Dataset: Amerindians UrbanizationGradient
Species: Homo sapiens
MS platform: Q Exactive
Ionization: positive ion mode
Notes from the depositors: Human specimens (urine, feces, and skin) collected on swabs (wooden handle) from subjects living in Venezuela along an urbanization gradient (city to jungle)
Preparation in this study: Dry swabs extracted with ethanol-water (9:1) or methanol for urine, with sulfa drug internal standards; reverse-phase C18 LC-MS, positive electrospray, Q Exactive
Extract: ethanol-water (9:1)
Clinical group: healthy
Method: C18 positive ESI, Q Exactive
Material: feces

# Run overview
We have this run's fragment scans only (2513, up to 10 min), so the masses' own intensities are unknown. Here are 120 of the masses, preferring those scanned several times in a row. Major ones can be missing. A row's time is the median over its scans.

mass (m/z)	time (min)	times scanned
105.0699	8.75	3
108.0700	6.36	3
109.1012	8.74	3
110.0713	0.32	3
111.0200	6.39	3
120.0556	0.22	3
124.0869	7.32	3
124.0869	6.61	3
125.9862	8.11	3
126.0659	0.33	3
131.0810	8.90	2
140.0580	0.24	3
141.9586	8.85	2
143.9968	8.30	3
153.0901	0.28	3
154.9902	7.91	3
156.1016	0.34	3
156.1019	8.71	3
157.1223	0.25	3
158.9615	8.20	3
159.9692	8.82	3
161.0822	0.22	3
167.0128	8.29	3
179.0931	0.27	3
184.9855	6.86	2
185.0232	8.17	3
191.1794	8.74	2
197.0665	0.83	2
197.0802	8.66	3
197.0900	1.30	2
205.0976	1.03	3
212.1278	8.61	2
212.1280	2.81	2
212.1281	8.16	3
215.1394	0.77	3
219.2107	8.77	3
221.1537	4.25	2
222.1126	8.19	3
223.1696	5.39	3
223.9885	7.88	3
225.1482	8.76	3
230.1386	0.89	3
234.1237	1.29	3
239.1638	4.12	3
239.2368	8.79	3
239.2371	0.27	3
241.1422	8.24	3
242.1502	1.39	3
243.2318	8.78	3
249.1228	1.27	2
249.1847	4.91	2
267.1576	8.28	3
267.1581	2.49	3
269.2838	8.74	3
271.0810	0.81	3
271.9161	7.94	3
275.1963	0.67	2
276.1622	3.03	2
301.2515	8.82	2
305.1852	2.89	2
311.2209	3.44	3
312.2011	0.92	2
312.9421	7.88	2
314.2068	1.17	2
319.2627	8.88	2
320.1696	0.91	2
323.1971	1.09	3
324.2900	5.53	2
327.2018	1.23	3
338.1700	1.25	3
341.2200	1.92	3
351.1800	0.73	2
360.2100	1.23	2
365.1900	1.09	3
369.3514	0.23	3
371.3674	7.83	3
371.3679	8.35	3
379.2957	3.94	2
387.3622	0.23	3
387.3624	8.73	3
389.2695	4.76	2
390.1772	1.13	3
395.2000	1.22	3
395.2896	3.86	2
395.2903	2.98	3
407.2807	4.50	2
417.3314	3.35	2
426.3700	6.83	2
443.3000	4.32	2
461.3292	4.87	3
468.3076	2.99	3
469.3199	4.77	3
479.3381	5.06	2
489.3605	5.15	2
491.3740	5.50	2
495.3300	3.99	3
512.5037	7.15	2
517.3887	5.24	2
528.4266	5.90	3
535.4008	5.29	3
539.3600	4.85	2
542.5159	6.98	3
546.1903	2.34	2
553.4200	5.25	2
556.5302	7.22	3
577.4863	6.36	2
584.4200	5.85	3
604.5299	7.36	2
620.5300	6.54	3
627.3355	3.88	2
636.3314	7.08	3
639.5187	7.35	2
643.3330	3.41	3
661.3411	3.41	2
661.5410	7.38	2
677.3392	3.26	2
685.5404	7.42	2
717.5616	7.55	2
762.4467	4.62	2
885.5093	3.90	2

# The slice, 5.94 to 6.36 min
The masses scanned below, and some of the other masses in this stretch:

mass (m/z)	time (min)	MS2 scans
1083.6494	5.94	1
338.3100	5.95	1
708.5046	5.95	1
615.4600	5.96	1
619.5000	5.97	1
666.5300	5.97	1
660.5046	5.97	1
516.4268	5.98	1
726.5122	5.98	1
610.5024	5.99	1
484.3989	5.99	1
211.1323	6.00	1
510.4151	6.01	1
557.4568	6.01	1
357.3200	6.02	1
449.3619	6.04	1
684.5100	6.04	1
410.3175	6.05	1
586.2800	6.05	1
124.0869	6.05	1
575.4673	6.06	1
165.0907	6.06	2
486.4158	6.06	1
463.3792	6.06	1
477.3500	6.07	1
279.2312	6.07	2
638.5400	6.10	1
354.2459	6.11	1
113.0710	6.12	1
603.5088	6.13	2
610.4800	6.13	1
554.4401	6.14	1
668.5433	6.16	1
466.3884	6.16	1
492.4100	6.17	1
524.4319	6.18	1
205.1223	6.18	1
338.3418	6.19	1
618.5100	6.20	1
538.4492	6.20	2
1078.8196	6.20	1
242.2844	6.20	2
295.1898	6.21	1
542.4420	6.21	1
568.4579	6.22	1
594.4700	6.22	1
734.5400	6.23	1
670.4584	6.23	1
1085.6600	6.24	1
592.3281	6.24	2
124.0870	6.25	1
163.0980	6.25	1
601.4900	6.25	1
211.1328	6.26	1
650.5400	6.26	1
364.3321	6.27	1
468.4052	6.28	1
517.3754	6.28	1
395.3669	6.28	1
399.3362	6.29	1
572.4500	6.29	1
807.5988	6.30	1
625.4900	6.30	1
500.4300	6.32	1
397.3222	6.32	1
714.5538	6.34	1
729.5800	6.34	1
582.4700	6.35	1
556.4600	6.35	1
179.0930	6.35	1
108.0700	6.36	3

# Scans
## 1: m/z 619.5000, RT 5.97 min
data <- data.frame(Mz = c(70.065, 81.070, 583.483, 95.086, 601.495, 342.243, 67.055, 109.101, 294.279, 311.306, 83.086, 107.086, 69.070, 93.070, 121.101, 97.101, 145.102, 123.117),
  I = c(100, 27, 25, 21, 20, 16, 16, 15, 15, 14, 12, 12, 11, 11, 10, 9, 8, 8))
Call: Low-mass fragments fit 145.102 C11H13+, 123.117 C9H15+, 109.101 C8H13+, 107.086 C8H11+, 97.101 C7H13+, 95.086 C7H11+, 93.070 C7H9+, 83.086 C6H11+, 81.070 C6H9+, 70.065 C4H8N+, 69.070 C5H9+, 67.055 C5H7+.

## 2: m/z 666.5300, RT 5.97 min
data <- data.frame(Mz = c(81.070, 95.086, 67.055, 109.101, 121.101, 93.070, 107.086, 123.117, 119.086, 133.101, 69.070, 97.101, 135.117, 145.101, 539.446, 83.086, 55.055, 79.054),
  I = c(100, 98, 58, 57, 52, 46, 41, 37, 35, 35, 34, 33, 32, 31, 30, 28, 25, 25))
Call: Ion formula probably C39H72NO7+.
Annotated peaks: 55.055 C4H7+; 67.055 C5H7+; 69.070 C5H9+; 79.054 C6H7+; 81.070 C6H9+; 83.086 C6H11+; 93.070 C7H9+; 95.086 C7H11+; 97.101 C7H13+; 107.086 C8H11+; 109.101 C8H13+; 119.086 C9H11+; 123.117 C9H15+; 135.117 C10H15+; 145.101 C11H13+; 539.446 C36H59O3+

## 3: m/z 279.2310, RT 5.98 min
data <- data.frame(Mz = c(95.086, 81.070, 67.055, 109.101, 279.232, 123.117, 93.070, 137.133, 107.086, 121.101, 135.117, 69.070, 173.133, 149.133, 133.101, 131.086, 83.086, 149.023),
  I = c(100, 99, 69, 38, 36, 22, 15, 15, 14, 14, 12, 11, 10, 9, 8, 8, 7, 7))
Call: Ion formula C18H31O2+; adduct and structure open.
Annotated peaks: 67.055 C5H7+; 69.070 C5H9+; 81.070 C6H9+; 83.086 C6H11+; 93.070 C7H9+; 95.086 C7H11+; 107.086 C8H11+; 109.101 C8H13+; 123.117 C9H15+; 131.086 C10H11+; 135.117 C10H15+; 137.133 C10H17+; 149.133 C11H17+; 279.232 C18H31O2+ (precursor)

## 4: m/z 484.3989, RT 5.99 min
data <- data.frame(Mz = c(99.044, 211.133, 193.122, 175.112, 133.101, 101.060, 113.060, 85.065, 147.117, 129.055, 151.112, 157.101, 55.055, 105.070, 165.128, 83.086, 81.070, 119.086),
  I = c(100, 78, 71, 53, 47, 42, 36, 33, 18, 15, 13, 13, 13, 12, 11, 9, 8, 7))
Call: Likely formula C28H50O5 ([M+NH4]+, ion C28H54NO5+).
Annotated peaks: 55.055 C4H7+; 81.070 C6H9+; 83.086 C6H11+; 85.065 C5H9O+; 99.044 C5H7O2+; 101.060 C5H9O2+; 105.070 C8H9+; 113.060 C6H9O2+; 119.086 C9H11+; 129.055 C6H9O3+; 147.117 C11H15+; 151.112 C10H15O+; 157.101 C12H13+; 165.128 C11H17O+; 175.112 C12H15O+; 193.122 C12H17O2+; 211.133 C12H19O3+

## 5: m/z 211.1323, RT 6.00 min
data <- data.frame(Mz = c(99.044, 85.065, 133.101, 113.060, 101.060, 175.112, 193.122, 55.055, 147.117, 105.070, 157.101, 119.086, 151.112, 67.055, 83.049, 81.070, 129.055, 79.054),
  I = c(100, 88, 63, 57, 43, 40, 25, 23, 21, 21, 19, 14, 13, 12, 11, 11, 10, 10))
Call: Ion formula C12H19O3+; adduct and structure open.
Annotated peaks: 55.055 C4H7+; 67.055 C5H7+; 79.054 C6H7+; 81.070 C6H9+; 83.049 C5H7O+; 85.065 C5H9O+; 99.044 C5H7O2+; 101.060 C5H9O2+; 105.070 C8H9+; 113.060 C6H9O2+ (C6H10O lost); 119.086 C9H11+ (C3H8O3 lost); 129.055 C6H9O3+ (C6H10 lost); 147.117 C11H15+ (CH2O2 + H2O lost); 151.112 C10H15O+ (C2H4O2 lost); 157.101 C12H13+ (3 H2O lost); 175.112 C12H15O+ (2 H2O lost); 193.122 C12H17O2+ (H2O lost)

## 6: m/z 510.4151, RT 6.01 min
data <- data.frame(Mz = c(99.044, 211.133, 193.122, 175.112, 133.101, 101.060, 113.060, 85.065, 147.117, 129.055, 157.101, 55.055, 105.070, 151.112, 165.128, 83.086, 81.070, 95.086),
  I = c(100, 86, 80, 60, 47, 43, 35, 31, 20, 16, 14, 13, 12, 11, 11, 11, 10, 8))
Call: Likely formula C30H52O5 ([M+NH4]+, ion C30H56NO5+).
Annotated peaks: 55.055 C4H7+; 81.070 C6H9+; 83.086 C6H11+; 85.065 C5H9O+; 95.086 C7H11+; 99.044 C5H7O2+; 101.060 C5H9O2+; 105.070 C8H9+; 113.060 C6H9O2+; 129.055 C6H9O3+; 147.117 C11H15+; 151.112 C10H15O+; 157.101 C12H13+; 165.128 C11H17O+; 175.112 C12H15O+; 193.122 C12H17O2+; 211.133 C12H19O3+

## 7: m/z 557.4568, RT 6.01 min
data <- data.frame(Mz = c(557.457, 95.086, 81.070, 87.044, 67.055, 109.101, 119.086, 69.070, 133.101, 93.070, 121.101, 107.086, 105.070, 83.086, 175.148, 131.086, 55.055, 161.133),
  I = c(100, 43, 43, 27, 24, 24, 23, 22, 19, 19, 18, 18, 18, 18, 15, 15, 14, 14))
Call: Ion formula C36H61O4+; adduct and structure open. Likely class: Fatty Acyls.
Annotated peaks: 55.055 C4H7+; 67.055 C5H7+; 69.070 C5H9+; 81.070 C6H9+; 83.086 C6H11+; 87.044 C4H7O2+; 93.070 C7H9+; 95.086 C7H11+; 105.070 C8H9+; 107.086 C8H11+; 109.101 C8H13+; 119.086 C9H11+; 131.086 C10H11+; 161.133 C12H17+; 175.148 C13H19+; 557.457 C36H61O4+ (precursor)

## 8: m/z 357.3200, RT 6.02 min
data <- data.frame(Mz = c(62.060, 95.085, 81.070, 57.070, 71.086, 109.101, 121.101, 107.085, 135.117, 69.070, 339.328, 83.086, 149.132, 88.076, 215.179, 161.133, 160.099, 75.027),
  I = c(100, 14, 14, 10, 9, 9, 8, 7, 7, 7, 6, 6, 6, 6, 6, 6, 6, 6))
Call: Low-mass fragments fit 149.132 C11H17+, 135.117 C10H15+, 109.101 C8H13+, 107.085 C8H11+, 95.085 C7H11+, 88.076 C4H10NO+, 83.086 C6H11+, 81.070 C6H9+, 71.086 C5H11+, 69.070 C5H9+, 62.060 C2H8NO+, 57.070 C4H9+.

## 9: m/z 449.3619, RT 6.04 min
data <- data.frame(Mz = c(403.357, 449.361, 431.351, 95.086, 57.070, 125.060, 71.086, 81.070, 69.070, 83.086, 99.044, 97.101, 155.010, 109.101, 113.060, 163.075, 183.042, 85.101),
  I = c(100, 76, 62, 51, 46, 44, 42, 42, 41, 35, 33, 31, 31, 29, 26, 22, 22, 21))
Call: Ion formula probably C28H49O4+.
Annotated peaks: 57.070 C4H9+; 69.070 C5H9+; 71.086 C5H11+; 81.070 C6H9+; 83.086 C6H11+; 85.101 C6H13+; 95.086 C7H11+; 97.101 C7H13+; 99.044 C5H7O2+; 109.101 C8H13+; 113.060 C6H9O2+; 125.060 C7H9O2+; 163.075 C10H11O2+; 403.357 C27H47O2+ (CH2O2 lost); 431.351 C28H47O3+ (H2O lost); 449.361 C28H49O4+ (precursor)

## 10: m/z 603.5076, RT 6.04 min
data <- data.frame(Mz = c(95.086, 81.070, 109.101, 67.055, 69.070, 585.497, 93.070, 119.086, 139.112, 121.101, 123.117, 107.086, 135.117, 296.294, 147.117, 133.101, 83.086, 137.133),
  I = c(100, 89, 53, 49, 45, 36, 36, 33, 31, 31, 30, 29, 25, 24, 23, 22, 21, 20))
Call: Precursor loses H2O to 585.497. Low-mass fragments fit 147.117 C11H15+, 137.133 C10H17+, 135.117 C10H15+, 123.117 C9H15+, 119.086 C9H11+, 109.101 C8H13+, 107.086 C8H11+, 95.086 C7H11+, 93.070 C7H9+, 83.086 C6H11+, 81.070 C6H9+, 69.070 C5H9+, 67.055 C5H7+. Tentative formulas, best first: C37H67N2O4+, score 0.38.

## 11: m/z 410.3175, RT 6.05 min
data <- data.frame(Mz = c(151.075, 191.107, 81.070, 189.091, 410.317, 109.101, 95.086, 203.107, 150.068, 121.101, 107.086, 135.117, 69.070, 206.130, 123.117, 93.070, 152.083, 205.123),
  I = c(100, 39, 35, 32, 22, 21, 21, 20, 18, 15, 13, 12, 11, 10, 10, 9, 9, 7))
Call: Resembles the [M]+ spectrum of delta-Tocotrienol (CC(C)=CCCC(C)=CCCC(C)=CCCC1(C)CCc2cc(O)cc(C)c2O1, m/z 396.3023); the precursor differs by +CH2. Ion formula C28H42O2+. Most simply one more CH2 (methylated form or homolog), position undetermined. The link is tentative.
Annotated peaks: 69.070 C5H9+; 81.070 C6H9+; 93.070 C7H9+; 95.086 C7H11+; 107.086 C8H11+; 109.101 C8H13+; 123.117 C9H15+; 135.117 C10H15+; 151.075 C9H11O2+; 189.091 C12H13O2+; 191.107 C12H15O2+; 203.107 C13H15O2+; 206.130 C13H18O2+•; 410.317 C28H42O2+ (precursor)

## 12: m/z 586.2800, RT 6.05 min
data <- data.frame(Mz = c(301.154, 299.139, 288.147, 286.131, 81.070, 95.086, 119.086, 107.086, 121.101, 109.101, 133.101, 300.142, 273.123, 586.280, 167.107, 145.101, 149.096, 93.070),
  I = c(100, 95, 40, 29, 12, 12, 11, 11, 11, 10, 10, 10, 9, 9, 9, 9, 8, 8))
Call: Low-mass fragments fit 145.101 C11H13+, 119.086 C9H11+, 109.101 C8H13+, 107.086 C8H11+, 95.086 C7H11+, 93.070 C7H9+, 81.070 C6H9+.

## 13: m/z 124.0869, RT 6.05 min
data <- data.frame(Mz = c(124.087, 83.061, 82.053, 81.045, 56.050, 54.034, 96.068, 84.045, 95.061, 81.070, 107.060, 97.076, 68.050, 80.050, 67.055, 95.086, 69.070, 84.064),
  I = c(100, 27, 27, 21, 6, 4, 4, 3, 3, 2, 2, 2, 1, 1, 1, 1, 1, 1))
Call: Ion formula C6H10N3+; adduct and structure open.
Annotated peaks: 54.034 C3H4N+ (C3H6N2 lost); 56.050 C3H6N+ (C3H4N2 lost); 68.050 C4H6N+ (C2H4N2 lost); 80.050 C5H6N+ (CH4N2 lost); 81.045 C4H5N2+ (C2H5N lost); 83.061 C4H7N2+ (C2H3N lost); 95.061 C5H7N2+ (CH3N lost); 97.076 C5H9N2+ (HCN lost); 107.060 C6H7N2+ (NH3 lost); 124.087 C6H10N3+ (precursor)

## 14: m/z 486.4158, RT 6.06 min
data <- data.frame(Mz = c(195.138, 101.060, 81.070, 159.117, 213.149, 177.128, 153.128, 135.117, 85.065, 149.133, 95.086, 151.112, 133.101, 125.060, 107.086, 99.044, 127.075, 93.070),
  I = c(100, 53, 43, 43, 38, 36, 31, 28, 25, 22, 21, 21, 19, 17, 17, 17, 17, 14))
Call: Likely formula C28H52O5 ([M+NH4]+, ion C28H56NO5+).
Annotated peaks: 81.070 C6H9+; 85.065 C5H9O+; 93.070 C7H9+; 95.086 C7H11+; 99.044 C5H7O2+; 101.060 C5H9O2+; 107.086 C8H11+; 125.060 C7H9O2+; 127.075 C7H11O2+; 135.117 C10H15+; 149.133 C11H17+; 151.112 C10H15O+; 153.128 C10H17O+; 159.117 C12H15+; 177.128 C12H17O+; 195.138 C12H19O2+; 213.149 C12H21O3+

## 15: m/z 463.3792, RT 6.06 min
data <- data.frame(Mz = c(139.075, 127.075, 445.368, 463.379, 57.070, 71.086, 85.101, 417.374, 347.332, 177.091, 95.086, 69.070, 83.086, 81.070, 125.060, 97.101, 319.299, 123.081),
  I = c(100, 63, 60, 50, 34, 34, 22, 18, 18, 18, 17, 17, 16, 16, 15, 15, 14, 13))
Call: Ion formula C29H51O4+; adduct and structure open.
Annotated peaks: 57.070 C4H9+; 69.070 C5H9+; 71.086 C5H11+; 81.070 C6H9+; 83.086 C6H11+; 85.101 C6H13+; 95.086 C7H11+; 97.101 C7H13+; 123.081 C8H11O+; 125.060 C7H9O2+; 127.075 C7H11O2+; 139.075 C8H11O2+; 177.091 C11H13O2+; 319.299 C22H39O+; 347.332 C24H43O+; 417.374 C28H49O2+ (CH2O2 lost); 445.368 C29H49O3+ (H2O lost); 463.379 C29H51O4+ (precursor)

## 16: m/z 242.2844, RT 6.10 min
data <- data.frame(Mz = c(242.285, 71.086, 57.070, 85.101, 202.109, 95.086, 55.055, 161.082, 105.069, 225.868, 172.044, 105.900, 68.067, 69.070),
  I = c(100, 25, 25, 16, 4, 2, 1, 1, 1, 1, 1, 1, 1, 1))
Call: Ion formula C16H36N+; adduct and structure open. Likely class: Organonitrogen compounds.
Annotated peaks: 55.055 C4H7+; 57.070 C4H9+; 71.086 C5H11+; 85.101 C6H13+; 242.285 C16H36N+ (precursor)

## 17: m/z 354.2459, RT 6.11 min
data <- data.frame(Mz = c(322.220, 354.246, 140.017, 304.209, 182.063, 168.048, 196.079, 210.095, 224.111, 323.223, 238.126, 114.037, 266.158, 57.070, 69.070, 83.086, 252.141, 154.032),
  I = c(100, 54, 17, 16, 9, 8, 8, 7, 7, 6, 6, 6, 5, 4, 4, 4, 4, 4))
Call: Likely formula C20H35NO2S ([M+H]+, ion C20H36NO2S+).
Annotated peaks: 57.070 C4H9+; 69.070 C5H9+; 83.086 C6H11+; 114.037 C5H8NS+; 140.017 C6H6NOS+; 154.032 C7H8NOS+; 168.048 C8H10NOS+; 182.063 C9H12NOS+; 196.079 C10H14NOS+; 210.095 C11H16NOS+; 224.111 C12H18NOS+; 238.126 C13H20NOS+; 252.141 C14H22NOS+; 266.158 C15H24NOS+ (C5H12O lost); 304.209 C19H30NS+; 322.220 C19H32NOS+ (CH4O lost); 354.246 C20H36NO2S+ (precursor)

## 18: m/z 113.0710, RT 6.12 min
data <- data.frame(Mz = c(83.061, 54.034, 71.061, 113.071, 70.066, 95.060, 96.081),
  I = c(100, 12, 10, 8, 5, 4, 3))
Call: Ion formula C5H9N2O+; adduct and structure open.
Structure candidates for C5H8N2O [M+H]+, most likely first: 24% 2H-pyrimidin-1-ylmethanol, OCN1C=CC=NC1; 3% N#CCCN1COC1 (in silico); 73% none of these
Annotated peaks: 54.034 C3H4N+ (C2H5NO lost); 70.066 C4H8N+ (HNCO lost); 71.061 C3H7N2+ (C2H2O lost); 83.061 C4H7N2+ (CH2O lost); 113.071 C5H9N2O+ (precursor)

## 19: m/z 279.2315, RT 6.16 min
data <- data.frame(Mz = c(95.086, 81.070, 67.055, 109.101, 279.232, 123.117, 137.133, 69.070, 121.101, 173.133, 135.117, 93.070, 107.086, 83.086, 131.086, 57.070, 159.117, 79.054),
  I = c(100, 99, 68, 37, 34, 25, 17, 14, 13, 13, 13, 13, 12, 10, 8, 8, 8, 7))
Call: Ion formula C18H31O2+; adduct and structure open.
Annotated peaks: 57.070 C4H9+; 67.055 C5H7+; 69.070 C5H9+; 79.054 C6H7+; 81.070 C6H9+; 83.086 C6H11+; 93.070 C7H9+; 95.086 C7H11+; 107.086 C8H11+; 109.101 C8H13+; 123.117 C9H15+; 131.086 C10H11+; 135.117 C10H15+; 137.133 C10H17+; 279.232 C18H31O2+ (precursor)

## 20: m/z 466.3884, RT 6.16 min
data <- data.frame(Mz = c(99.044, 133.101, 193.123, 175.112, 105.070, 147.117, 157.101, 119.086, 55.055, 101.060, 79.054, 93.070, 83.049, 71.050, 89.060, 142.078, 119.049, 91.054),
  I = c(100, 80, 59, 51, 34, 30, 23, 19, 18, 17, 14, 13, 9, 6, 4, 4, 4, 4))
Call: Likely formula C28H48O4 ([M+NH4]+, ion C28H52NO4+).
Annotated peaks: 55.055 C4H7+; 71.050 C4H7O+; 79.054 C6H7+; 83.049 C5H7O+; 93.070 C7H9+; 99.044 C5H7O2+; 101.060 C5H9O2+; 105.070 C8H9+; 119.086 C9H11+; 147.117 C11H15+; 157.101 C12H13+; 175.112 C12H15O+; 193.123 C12H17O2+

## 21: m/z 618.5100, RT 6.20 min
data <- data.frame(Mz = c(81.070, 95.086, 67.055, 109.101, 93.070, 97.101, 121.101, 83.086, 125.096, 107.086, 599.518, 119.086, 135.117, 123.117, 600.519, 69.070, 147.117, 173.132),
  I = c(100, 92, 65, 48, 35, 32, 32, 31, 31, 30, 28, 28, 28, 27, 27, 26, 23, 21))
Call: Ion formula probably C38H68NO5+.
Annotated peaks: 67.055 C5H7+; 69.070 C5H9+; 81.070 C6H9+; 83.086 C6H11+; 93.070 C7H9+; 95.086 C7H11+; 97.101 C7H13+; 107.086 C8H11+; 109.101 C8H13+; 119.086 C9H11+; 123.117 C9H15+; 125.096 C8H13O+; 135.117 C10H15+; 147.117 C11H15+; 173.132 C13H17+

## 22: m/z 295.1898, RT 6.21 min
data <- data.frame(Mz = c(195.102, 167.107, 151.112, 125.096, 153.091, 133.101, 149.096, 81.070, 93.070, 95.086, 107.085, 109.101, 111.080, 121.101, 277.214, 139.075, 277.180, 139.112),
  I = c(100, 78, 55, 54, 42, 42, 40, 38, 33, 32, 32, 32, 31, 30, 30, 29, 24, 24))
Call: Ion formula C17H27O4+; adduct and structure open.
Annotated peaks: 81.070 C6H9+; 93.070 C7H9+; 95.086 C7H11+; 107.085 C8H11+; 109.101 C8H13+; 111.080 C7H11O+; 125.096 C8H13O+; 139.075 C8H11O2+; 139.112 C9H15O+; 149.096 C10H13O+; 151.112 C10H15O+; 153.091 C9H13O2+; 167.107 C10H15O2+; 195.102 C11H15O3+; 277.180 C17H25O3+ (H2O lost)

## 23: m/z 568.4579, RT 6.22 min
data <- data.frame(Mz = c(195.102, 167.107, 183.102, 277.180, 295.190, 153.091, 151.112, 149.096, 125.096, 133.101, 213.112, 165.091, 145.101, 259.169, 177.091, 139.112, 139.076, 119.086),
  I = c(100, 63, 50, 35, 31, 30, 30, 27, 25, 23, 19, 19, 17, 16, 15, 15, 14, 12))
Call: Likely formula C33H58O6 ([M+NH4]+, ion C33H62NO6+).
Annotated peaks: 119.086 C9H11+; 125.096 C8H13O+; 139.076 C8H11O2+; 139.112 C9H15O+; 145.101 C11H13+; 149.096 C10H13O+; 151.112 C10H15O+; 153.091 C9H13O2+; 165.091 C10H13O2+; 167.107 C10H15O2+; 177.091 C11H13O2+; 183.102 C10H15O3+; 195.102 C11H15O3+; 213.112 C11H17O4+; 259.169 C17H23O2+; 277.180 C17H25O3+; 295.190 C17H27O4+

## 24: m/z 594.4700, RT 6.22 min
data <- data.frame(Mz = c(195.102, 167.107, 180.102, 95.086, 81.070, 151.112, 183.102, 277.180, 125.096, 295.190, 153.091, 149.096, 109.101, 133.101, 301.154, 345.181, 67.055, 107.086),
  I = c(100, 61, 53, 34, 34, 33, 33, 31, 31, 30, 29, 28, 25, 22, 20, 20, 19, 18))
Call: Ion formula C35H64NO6+; adduct and structure open.
Annotated peaks: 67.055 C5H7+; 81.070 C6H9+; 95.086 C7H11+; 107.086 C8H11+; 109.101 C8H13+; 125.096 C8H13O+; 149.096 C10H13O+; 151.112 C10H15O+; 153.091 C9H13O2+; 167.107 C10H15O2+; 180.102 C10H14NO2+; 183.102 C10H15O3+; 195.102 C11H15O3+; 277.180 C17H25O3+; 295.190 C17H27O4+

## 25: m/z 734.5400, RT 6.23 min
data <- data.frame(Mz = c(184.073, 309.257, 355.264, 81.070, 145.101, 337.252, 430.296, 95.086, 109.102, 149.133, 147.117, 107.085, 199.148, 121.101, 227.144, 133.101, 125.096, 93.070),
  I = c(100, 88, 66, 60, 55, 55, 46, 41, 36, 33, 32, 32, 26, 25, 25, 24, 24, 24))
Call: Low-mass fragments fit 149.133 C11H17+, 147.117 C11H15+, 145.101 C11H13+, 109.102 C8H13+, 107.085 C8H11+, 95.086 C7H11+, 93.070 C7H9+, 81.070 C6H9+.

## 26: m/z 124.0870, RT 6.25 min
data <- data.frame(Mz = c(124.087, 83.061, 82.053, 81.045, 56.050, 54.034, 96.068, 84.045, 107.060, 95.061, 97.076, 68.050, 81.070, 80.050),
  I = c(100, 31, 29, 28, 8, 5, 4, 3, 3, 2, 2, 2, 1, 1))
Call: Ion formula C6H10N3+; adduct and structure open.
Annotated peaks: 54.034 C3H4N+ (C3H6N2 lost); 56.050 C3H6N+ (C3H4N2 lost); 68.050 C4H6N+ (C2H4N2 lost); 81.045 C4H5N2+ (C2H5N lost); 83.061 C4H7N2+ (C2H3N lost); 95.061 C5H7N2+ (CH3N lost); 97.076 C5H9N2+ (HCN lost); 107.060 C6H7N2+ (NH3 lost); 124.087 C6H10N3+ (precursor)

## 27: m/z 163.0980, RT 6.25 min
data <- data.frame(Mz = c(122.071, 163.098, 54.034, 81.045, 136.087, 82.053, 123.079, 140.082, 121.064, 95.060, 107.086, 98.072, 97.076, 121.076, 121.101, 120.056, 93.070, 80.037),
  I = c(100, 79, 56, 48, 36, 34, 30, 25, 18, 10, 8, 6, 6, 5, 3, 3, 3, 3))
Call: Ion formula C8H11N4+; adduct and structure open.
Annotated peaks: 54.034 C3H4N+; 81.045 C4H5N2+ (C4H6N2 lost); 95.060 C5H7N2+ (C3H4N2 lost); 97.076 C5H9N2+ (C3H2N2 lost); 98.072 C4H8N3+ (C4H3N lost); 121.064 C6H7N3+•; 121.076 C7H9N2+ (CH2N2 lost); 122.071 C6H8N3+ (C2H3N lost); 123.079 C6H9N3+•; 136.087 C7H10N3+ (HCN lost); 163.098 C8H11N4+ (precursor)

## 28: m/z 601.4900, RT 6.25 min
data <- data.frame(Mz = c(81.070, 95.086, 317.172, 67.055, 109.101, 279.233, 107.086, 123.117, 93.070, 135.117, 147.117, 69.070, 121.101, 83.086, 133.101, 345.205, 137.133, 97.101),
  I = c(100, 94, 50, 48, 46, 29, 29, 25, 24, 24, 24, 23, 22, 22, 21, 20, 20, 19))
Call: Low-mass fragments fit 147.117 C11H15+, 137.133 C10H17+, 135.117 C10H15+, 123.117 C9H15+, 109.101 C8H13+, 107.086 C8H11+, 97.101 C7H13+, 95.086 C7H11+, 93.070 C7H9+, 83.086 C6H11+, 81.070 C6H9+, 69.070 C5H9+, 67.055 C5H7+.

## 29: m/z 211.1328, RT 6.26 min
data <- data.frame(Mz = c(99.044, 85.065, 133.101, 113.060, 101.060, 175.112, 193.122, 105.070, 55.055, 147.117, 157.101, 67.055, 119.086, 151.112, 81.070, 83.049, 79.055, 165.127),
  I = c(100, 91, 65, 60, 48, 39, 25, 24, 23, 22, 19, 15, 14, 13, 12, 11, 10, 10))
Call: Ion formula C12H19O3+; adduct and structure open.
Annotated peaks: 55.055 C4H7+; 67.055 C5H7+; 79.055 C6H7+; 81.070 C6H9+; 83.049 C5H7O+; 85.065 C5H9O+; 99.044 C5H7O2+; 101.060 C5H9O2+; 105.070 C8H9+; 113.060 C6H9O2+ (C6H10O lost); 119.086 C9H11+ (C3H8O3 lost); 147.117 C11H15+ (CH2O2 + H2O lost); 151.112 C10H15O+ (C2H4O2 lost); 157.101 C12H13+ (3 H2O lost); 165.127 C11H17O+ (CH2O2 lost); 175.112 C12H15O+ (2 H2O lost); 193.122 C12H17O2+ (H2O lost)

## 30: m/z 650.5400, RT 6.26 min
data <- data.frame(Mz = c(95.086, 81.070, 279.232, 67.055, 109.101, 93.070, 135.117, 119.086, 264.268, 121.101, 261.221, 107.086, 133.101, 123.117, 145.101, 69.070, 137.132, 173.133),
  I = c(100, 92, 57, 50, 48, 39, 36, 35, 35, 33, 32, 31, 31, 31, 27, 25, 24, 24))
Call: Low-mass fragments fit 173.133 C13H17+, 145.101 C11H13+, 137.132 C10H17+, 135.117 C10H15+, 123.117 C9H15+, 119.086 C9H11+, 109.101 C8H13+, 107.086 C8H11+, 95.086 C7H11+, 93.070 C7H9+, 81.070 C6H9+, 69.070 C5H9+, 67.055 C5H7+.

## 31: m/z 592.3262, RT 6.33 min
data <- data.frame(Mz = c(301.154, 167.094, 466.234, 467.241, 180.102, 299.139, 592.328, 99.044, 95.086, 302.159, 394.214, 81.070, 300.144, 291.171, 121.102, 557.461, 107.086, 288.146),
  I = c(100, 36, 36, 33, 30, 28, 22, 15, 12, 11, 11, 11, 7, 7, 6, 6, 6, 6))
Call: Low-mass fragments fit 107.086 C8H11+, 95.086 C7H11+, 81.070 C6H9+.

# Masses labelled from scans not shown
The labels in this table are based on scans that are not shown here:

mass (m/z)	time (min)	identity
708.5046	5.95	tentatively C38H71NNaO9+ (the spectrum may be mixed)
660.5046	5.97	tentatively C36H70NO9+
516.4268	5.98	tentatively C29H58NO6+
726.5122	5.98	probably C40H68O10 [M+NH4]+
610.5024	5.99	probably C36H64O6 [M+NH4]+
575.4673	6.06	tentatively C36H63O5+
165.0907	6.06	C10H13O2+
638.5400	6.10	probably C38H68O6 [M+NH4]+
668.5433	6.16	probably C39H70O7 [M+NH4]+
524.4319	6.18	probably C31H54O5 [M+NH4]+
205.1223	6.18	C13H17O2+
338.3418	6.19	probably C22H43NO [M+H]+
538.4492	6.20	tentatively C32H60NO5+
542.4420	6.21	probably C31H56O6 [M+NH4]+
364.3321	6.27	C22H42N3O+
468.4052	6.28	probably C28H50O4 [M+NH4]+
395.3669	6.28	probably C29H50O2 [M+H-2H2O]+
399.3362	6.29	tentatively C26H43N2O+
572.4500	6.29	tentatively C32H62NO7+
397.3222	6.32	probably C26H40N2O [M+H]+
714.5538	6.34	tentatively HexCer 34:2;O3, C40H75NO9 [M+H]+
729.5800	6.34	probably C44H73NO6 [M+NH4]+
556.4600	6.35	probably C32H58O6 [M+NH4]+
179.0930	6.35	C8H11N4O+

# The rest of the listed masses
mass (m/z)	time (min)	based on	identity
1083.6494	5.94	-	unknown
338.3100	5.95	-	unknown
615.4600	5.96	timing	probably [M+Na]+ of the molecule that gives 610.5024 (C36H64O6)
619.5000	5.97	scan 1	unknown
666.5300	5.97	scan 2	tentatively C39H72NO7+
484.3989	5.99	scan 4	probably C28H50O5 [M+NH4]+
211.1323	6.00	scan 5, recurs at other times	C12H19O3+ (perhaps background, or a peak's tail)
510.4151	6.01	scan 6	probably C30H52O5 [M+NH4]+
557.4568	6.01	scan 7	C36H61O4+
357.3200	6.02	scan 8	unknown
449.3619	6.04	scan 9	tentatively C28H49O4+
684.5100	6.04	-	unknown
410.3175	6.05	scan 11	C28H42O2+
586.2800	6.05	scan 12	unknown
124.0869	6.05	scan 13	C6H10N3+
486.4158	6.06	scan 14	probably C28H52O5 [M+NH4]+
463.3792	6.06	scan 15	C29H51O4+
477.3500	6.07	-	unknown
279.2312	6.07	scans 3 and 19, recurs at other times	C18H31O2+ (perhaps background, or a peak's tail)
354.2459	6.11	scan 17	probably C20H35NO2S [M+H]+
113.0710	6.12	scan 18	C5H9N2O+
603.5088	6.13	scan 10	unknown
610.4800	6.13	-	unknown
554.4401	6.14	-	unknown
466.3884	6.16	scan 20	probably C28H48O4 [M+NH4]+
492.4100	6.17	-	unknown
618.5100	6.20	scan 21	tentatively C38H68NO5+
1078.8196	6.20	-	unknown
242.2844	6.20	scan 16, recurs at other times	C16H36N+ (perhaps background, or a peak's tail)
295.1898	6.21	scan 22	C17H27O4+
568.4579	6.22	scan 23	probably C33H58O6 [M+NH4]+
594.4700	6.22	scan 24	C35H64NO6+
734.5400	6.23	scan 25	unknown
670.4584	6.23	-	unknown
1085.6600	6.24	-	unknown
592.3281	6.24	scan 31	unknown
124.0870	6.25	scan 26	C6H10N3+
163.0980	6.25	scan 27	C8H11N4+
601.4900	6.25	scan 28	unknown
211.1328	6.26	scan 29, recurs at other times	C12H19O3+ (perhaps background, or a peak's tail)
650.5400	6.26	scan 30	unknown
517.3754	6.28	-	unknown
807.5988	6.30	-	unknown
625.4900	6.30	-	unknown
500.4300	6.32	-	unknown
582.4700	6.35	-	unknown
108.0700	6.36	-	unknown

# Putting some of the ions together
- At 5.99 min, 2 masses probably come from one molecule, C36H64O6: 610.5024 [M+NH4]+ and 615.4600 [M+Na]+.